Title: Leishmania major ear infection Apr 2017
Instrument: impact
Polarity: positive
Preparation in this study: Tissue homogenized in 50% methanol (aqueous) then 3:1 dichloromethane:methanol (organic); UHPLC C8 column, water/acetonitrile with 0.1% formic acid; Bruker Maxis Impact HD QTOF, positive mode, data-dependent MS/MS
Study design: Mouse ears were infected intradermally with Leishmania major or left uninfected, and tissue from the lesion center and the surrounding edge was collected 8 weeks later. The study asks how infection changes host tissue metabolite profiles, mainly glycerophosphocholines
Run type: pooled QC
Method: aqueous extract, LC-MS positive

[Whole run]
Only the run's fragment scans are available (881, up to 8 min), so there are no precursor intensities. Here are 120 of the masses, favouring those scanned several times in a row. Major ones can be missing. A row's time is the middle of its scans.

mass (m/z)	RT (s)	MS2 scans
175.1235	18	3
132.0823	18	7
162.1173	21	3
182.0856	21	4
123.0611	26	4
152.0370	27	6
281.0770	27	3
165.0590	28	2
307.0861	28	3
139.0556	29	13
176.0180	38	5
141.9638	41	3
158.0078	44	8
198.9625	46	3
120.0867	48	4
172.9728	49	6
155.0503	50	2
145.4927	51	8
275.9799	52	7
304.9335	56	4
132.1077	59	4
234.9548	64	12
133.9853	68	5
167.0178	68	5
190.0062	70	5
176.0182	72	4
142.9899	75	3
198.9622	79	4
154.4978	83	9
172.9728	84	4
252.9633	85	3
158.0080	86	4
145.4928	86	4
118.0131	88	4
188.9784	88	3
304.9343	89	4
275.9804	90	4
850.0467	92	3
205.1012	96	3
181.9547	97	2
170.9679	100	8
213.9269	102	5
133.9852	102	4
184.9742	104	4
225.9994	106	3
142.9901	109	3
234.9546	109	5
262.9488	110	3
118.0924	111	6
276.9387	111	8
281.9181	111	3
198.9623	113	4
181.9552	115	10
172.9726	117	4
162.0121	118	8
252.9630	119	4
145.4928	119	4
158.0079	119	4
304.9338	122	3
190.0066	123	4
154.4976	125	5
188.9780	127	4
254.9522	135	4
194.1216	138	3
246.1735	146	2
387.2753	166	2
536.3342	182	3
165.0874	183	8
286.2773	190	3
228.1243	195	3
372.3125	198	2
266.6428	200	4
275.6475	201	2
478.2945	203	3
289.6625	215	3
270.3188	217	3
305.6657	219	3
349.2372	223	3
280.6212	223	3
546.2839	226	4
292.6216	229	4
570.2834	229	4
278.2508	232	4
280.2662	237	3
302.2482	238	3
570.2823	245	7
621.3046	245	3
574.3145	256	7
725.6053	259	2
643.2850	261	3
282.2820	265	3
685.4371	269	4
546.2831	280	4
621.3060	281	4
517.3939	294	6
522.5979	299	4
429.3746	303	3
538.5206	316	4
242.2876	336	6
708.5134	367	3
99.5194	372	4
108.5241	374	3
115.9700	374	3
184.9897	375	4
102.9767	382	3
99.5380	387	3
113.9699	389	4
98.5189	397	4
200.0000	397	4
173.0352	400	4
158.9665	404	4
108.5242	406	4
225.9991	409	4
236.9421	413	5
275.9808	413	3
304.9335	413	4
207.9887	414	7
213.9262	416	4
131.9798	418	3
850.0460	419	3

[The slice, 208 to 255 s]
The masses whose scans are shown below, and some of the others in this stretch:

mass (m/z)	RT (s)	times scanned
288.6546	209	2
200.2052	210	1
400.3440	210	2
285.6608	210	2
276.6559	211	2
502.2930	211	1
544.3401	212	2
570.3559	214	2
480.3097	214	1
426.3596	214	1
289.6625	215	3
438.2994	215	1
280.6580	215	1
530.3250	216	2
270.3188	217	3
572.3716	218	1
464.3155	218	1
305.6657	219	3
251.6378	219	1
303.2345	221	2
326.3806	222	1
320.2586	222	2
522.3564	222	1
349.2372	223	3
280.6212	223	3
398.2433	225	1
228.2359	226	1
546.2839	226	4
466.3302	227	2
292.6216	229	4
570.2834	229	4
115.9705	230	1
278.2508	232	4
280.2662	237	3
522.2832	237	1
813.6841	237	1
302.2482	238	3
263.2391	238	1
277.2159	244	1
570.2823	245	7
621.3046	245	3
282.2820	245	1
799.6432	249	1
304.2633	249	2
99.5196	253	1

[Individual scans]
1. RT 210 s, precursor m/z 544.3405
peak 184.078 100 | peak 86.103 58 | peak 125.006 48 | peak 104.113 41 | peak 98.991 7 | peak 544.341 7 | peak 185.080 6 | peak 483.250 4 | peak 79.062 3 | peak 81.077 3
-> Tentatively the lipid LPC 20:4 (C28H50NO7P, [M+H]+). Much of the strong signal is not assigned to this ion.

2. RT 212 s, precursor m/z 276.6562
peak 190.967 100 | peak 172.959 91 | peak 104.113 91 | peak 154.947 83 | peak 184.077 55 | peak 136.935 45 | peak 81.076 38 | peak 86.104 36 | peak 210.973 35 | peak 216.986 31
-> Likely inorganic or metal-containing ion.

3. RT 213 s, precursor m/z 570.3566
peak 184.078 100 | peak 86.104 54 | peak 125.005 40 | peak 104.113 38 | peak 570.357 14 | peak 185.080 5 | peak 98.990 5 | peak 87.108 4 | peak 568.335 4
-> Likely formula C30H52NO7P ([M+H]+, ion C30H53NO7P+). Much of the strong signal is not assigned to this ion.

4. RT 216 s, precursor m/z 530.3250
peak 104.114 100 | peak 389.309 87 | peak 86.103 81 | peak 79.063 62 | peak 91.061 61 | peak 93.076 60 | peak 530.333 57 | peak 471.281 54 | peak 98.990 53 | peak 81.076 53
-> Mass differences fit C2H8NO4P to 389.309.

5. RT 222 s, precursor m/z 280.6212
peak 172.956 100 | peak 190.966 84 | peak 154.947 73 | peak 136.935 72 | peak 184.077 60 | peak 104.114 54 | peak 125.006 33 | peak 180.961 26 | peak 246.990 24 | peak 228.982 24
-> Likely inorganic or metal-containing ion.

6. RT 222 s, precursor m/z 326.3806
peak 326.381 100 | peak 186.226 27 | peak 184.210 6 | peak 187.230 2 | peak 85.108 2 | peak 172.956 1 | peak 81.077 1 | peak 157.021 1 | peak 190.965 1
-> The ion is C22H48N+. This scan alone may not settle the call.

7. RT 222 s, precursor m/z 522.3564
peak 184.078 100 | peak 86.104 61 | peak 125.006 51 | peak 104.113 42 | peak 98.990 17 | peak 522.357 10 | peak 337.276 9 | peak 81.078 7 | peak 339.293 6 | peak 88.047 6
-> The ion is C26H53NO7P+. Much of the strong signal is not assigned to this ion.

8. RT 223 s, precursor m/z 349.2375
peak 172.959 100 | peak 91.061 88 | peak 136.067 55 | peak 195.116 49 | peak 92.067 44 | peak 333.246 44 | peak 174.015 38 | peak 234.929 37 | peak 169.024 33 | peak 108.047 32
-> Unassigned.

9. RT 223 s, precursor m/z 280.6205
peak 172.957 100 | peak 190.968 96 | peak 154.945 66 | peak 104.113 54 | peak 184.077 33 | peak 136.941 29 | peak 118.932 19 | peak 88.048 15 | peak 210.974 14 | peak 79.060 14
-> Likely inorganic or metal-containing ion.

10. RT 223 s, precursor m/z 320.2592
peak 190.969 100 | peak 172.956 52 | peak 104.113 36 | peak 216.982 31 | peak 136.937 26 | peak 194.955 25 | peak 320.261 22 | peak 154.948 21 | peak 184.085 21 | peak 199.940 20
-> Tentative composition C20H34NO2+. This scan alone may not settle the call. Much of the strong signal is not assigned to this ion.

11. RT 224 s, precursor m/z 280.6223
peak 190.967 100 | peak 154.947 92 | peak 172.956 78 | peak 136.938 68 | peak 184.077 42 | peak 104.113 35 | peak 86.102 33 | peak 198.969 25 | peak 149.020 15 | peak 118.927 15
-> Likely inorganic or metal-containing ion.

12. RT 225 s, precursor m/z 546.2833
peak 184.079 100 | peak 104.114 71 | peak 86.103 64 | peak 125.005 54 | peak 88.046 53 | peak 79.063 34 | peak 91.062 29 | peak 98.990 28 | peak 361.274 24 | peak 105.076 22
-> Tentative composition C26H45NO9P+. This scan alone may not settle the call. Much of the strong signal is not assigned to this ion.

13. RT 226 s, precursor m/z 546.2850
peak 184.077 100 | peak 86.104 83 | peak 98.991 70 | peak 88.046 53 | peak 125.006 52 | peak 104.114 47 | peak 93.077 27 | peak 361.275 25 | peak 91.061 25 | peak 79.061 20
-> Tentative composition C26H45NO9P+. The call may need more than this one scan. Much of the strong signal is not assigned to this ion.

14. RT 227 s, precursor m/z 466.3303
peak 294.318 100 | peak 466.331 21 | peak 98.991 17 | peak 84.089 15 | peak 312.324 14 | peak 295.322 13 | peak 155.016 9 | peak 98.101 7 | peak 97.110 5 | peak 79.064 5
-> Likely formula C23H48NO6P ([M+H]+, ion C23H49NO6P+). Class: Glycerophospholipids.
Assigned peaks: m/z 294.318 C20H40N+; m/z 466.331 C23H49NO6P+ (precursor)

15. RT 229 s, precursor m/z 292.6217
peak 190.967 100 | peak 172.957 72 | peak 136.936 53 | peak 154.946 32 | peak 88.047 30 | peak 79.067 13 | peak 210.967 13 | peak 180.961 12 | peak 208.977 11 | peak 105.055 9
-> Unknown.

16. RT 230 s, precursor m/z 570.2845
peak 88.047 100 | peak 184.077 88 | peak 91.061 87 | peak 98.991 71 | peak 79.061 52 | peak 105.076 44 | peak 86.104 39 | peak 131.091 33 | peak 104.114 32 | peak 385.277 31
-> Tentative composition C28H45NO9P+. The call may need more than this one scan. Much of the strong signal is not assigned to this ion.

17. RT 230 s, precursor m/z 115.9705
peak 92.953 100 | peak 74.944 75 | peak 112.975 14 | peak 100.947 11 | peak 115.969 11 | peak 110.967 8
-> Likely inorganic or metal-containing ion.

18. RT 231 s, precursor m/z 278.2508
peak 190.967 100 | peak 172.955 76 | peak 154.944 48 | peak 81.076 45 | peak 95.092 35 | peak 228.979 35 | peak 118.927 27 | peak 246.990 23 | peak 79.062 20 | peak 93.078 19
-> No annotation.

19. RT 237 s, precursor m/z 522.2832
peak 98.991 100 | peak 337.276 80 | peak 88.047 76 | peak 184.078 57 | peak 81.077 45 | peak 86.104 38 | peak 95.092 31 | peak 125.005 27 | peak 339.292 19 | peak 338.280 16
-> Tentative composition C24H45NO9P+. Much of the strong signal is not assigned to this ion.

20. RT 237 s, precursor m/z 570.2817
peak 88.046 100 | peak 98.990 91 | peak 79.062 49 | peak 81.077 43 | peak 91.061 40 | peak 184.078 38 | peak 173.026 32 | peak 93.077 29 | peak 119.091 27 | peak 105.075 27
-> Tentative composition C28H45NO9P+.

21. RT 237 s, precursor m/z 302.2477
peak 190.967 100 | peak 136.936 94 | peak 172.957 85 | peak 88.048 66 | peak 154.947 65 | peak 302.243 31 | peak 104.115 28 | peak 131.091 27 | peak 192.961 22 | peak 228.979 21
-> Tentative composition C20H32NO+. Much of the strong signal is not assigned to this ion.

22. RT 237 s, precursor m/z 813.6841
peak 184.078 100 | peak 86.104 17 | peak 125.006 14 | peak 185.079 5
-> Likely formula C47H93N2O6P ([M+H]+, ion C47H94N2O6P+). Class: Sphingolipids.
Assigned peaks: m/z 184.078 C12H10NO+

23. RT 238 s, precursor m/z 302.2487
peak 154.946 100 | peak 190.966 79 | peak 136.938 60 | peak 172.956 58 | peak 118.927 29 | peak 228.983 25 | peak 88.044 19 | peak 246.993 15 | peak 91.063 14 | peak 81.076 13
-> Tentative composition C20H32NO+. This scan alone may not settle the call. Much of the strong signal is not assigned to this ion.

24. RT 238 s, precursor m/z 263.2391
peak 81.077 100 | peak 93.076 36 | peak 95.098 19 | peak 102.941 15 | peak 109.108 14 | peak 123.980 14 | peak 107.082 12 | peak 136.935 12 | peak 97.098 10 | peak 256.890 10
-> Tentative composition C18H31O+. This scan alone may not settle the call. Much of the strong signal is not assigned to this ion.

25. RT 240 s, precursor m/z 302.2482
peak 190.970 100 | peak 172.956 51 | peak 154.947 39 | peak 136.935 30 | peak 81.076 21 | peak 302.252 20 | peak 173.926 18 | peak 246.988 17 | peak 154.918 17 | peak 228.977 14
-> Tentative composition C20H32NO+. This scan alone may not settle the call. Much of the strong signal is not assigned to this ion.

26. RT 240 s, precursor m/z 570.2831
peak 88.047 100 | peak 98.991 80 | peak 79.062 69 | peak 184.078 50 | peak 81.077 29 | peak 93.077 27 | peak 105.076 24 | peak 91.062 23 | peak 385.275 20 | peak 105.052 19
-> Tentative composition C28H45NO9P+. Much of the strong signal is not assigned to this ion.

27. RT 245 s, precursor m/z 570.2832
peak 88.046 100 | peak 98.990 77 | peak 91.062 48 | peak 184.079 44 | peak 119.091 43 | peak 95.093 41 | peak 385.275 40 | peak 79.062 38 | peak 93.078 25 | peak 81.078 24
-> Tentative composition C28H45NO9P+. The call may need more than this one scan. Much of the strong signal is not assigned to this ion.

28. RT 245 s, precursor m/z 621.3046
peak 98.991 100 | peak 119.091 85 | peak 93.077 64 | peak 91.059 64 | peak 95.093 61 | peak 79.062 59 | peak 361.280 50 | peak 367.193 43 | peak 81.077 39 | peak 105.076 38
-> Tentative composition C29H50O12P+. This scan alone may not settle the call. Much of the strong signal is not assigned to this ion.

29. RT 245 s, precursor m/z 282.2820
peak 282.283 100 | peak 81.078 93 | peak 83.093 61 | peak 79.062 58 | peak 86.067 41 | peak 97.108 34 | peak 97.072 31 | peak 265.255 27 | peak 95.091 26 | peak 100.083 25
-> Not annotated.

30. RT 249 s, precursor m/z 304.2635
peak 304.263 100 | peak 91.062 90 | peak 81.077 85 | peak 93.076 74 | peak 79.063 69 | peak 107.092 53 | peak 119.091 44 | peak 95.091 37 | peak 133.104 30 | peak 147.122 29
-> Tentative composition C20H34NO+. This scan alone may not settle the call. Much of the strong signal is not assigned to this ion.

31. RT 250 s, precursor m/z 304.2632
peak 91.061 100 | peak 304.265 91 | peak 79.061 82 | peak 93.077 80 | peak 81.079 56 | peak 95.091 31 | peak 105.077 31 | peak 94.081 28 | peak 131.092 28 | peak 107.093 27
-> Tentative composition C20H34NO+. This scan alone may not settle the call. Much of the strong signal is not assigned to this ion.

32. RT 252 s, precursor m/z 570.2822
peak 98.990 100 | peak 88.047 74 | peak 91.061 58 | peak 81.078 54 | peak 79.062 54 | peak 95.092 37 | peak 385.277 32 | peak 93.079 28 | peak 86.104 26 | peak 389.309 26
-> Tentative composition C28H45NO9P+. The call may need more than this one scan. Much of the strong signal is not assigned to this ion.

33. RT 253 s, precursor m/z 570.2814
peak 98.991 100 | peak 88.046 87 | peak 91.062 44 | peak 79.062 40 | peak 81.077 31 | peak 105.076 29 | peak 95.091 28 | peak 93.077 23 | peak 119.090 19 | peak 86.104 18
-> Tentative composition C28H45NO9P+. Much of the strong signal is not assigned to this ion.

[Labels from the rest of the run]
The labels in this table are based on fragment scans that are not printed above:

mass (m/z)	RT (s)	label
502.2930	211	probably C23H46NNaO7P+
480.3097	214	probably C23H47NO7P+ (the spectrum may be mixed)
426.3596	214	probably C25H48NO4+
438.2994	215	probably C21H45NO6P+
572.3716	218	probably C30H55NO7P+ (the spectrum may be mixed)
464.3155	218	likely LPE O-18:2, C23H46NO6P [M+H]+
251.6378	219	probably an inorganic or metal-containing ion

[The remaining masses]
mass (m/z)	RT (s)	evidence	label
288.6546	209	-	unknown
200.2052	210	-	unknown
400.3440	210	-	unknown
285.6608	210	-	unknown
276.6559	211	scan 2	probably an inorganic or metal-containing ion
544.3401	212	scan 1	tentatively LPC 20:4, C28H50NO7P [M+H]+ (the spectrum may be mixed)
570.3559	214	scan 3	probably C30H52NO7P [M+H]+ (the spectrum may be mixed)
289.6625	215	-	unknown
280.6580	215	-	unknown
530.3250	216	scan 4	unknown
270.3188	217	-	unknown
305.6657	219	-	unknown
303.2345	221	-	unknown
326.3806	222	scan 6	probably C22H48N+
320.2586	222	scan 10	tentatively C20H34NO2+ (the spectrum may be mixed)
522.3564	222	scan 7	probably C26H53NO7P+ (the spectrum may be mixed)
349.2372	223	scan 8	unknown
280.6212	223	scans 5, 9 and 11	probably an inorganic or metal-containing ion
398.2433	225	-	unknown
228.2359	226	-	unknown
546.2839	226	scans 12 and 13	tentatively C26H45NO9P+ (the spectrum may be mixed)
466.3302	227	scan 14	probably C23H48NO6P [M+H]+
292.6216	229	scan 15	unknown
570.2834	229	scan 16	tentatively C28H45NO9P+ (the spectrum may be mixed)
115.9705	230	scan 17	probably an inorganic or metal-containing ion
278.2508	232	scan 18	unknown
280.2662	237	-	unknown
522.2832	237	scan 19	tentatively C24H45NO9P+ (the spectrum may be mixed)
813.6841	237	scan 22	probably C47H93N2O6P [M+H]+
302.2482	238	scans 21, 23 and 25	tentatively C20H32NO+ (the spectrum may be mixed)
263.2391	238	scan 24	tentatively C18H31O+ (the spectrum may be mixed)
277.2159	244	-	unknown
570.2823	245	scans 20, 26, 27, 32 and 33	tentatively C28H45NO9P+
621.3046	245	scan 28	tentatively C29H50O12P+ (the spectrum may be mixed)
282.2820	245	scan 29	unknown
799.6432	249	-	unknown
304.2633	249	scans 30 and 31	tentatively C20H34NO+ (the spectrum may be mixed)
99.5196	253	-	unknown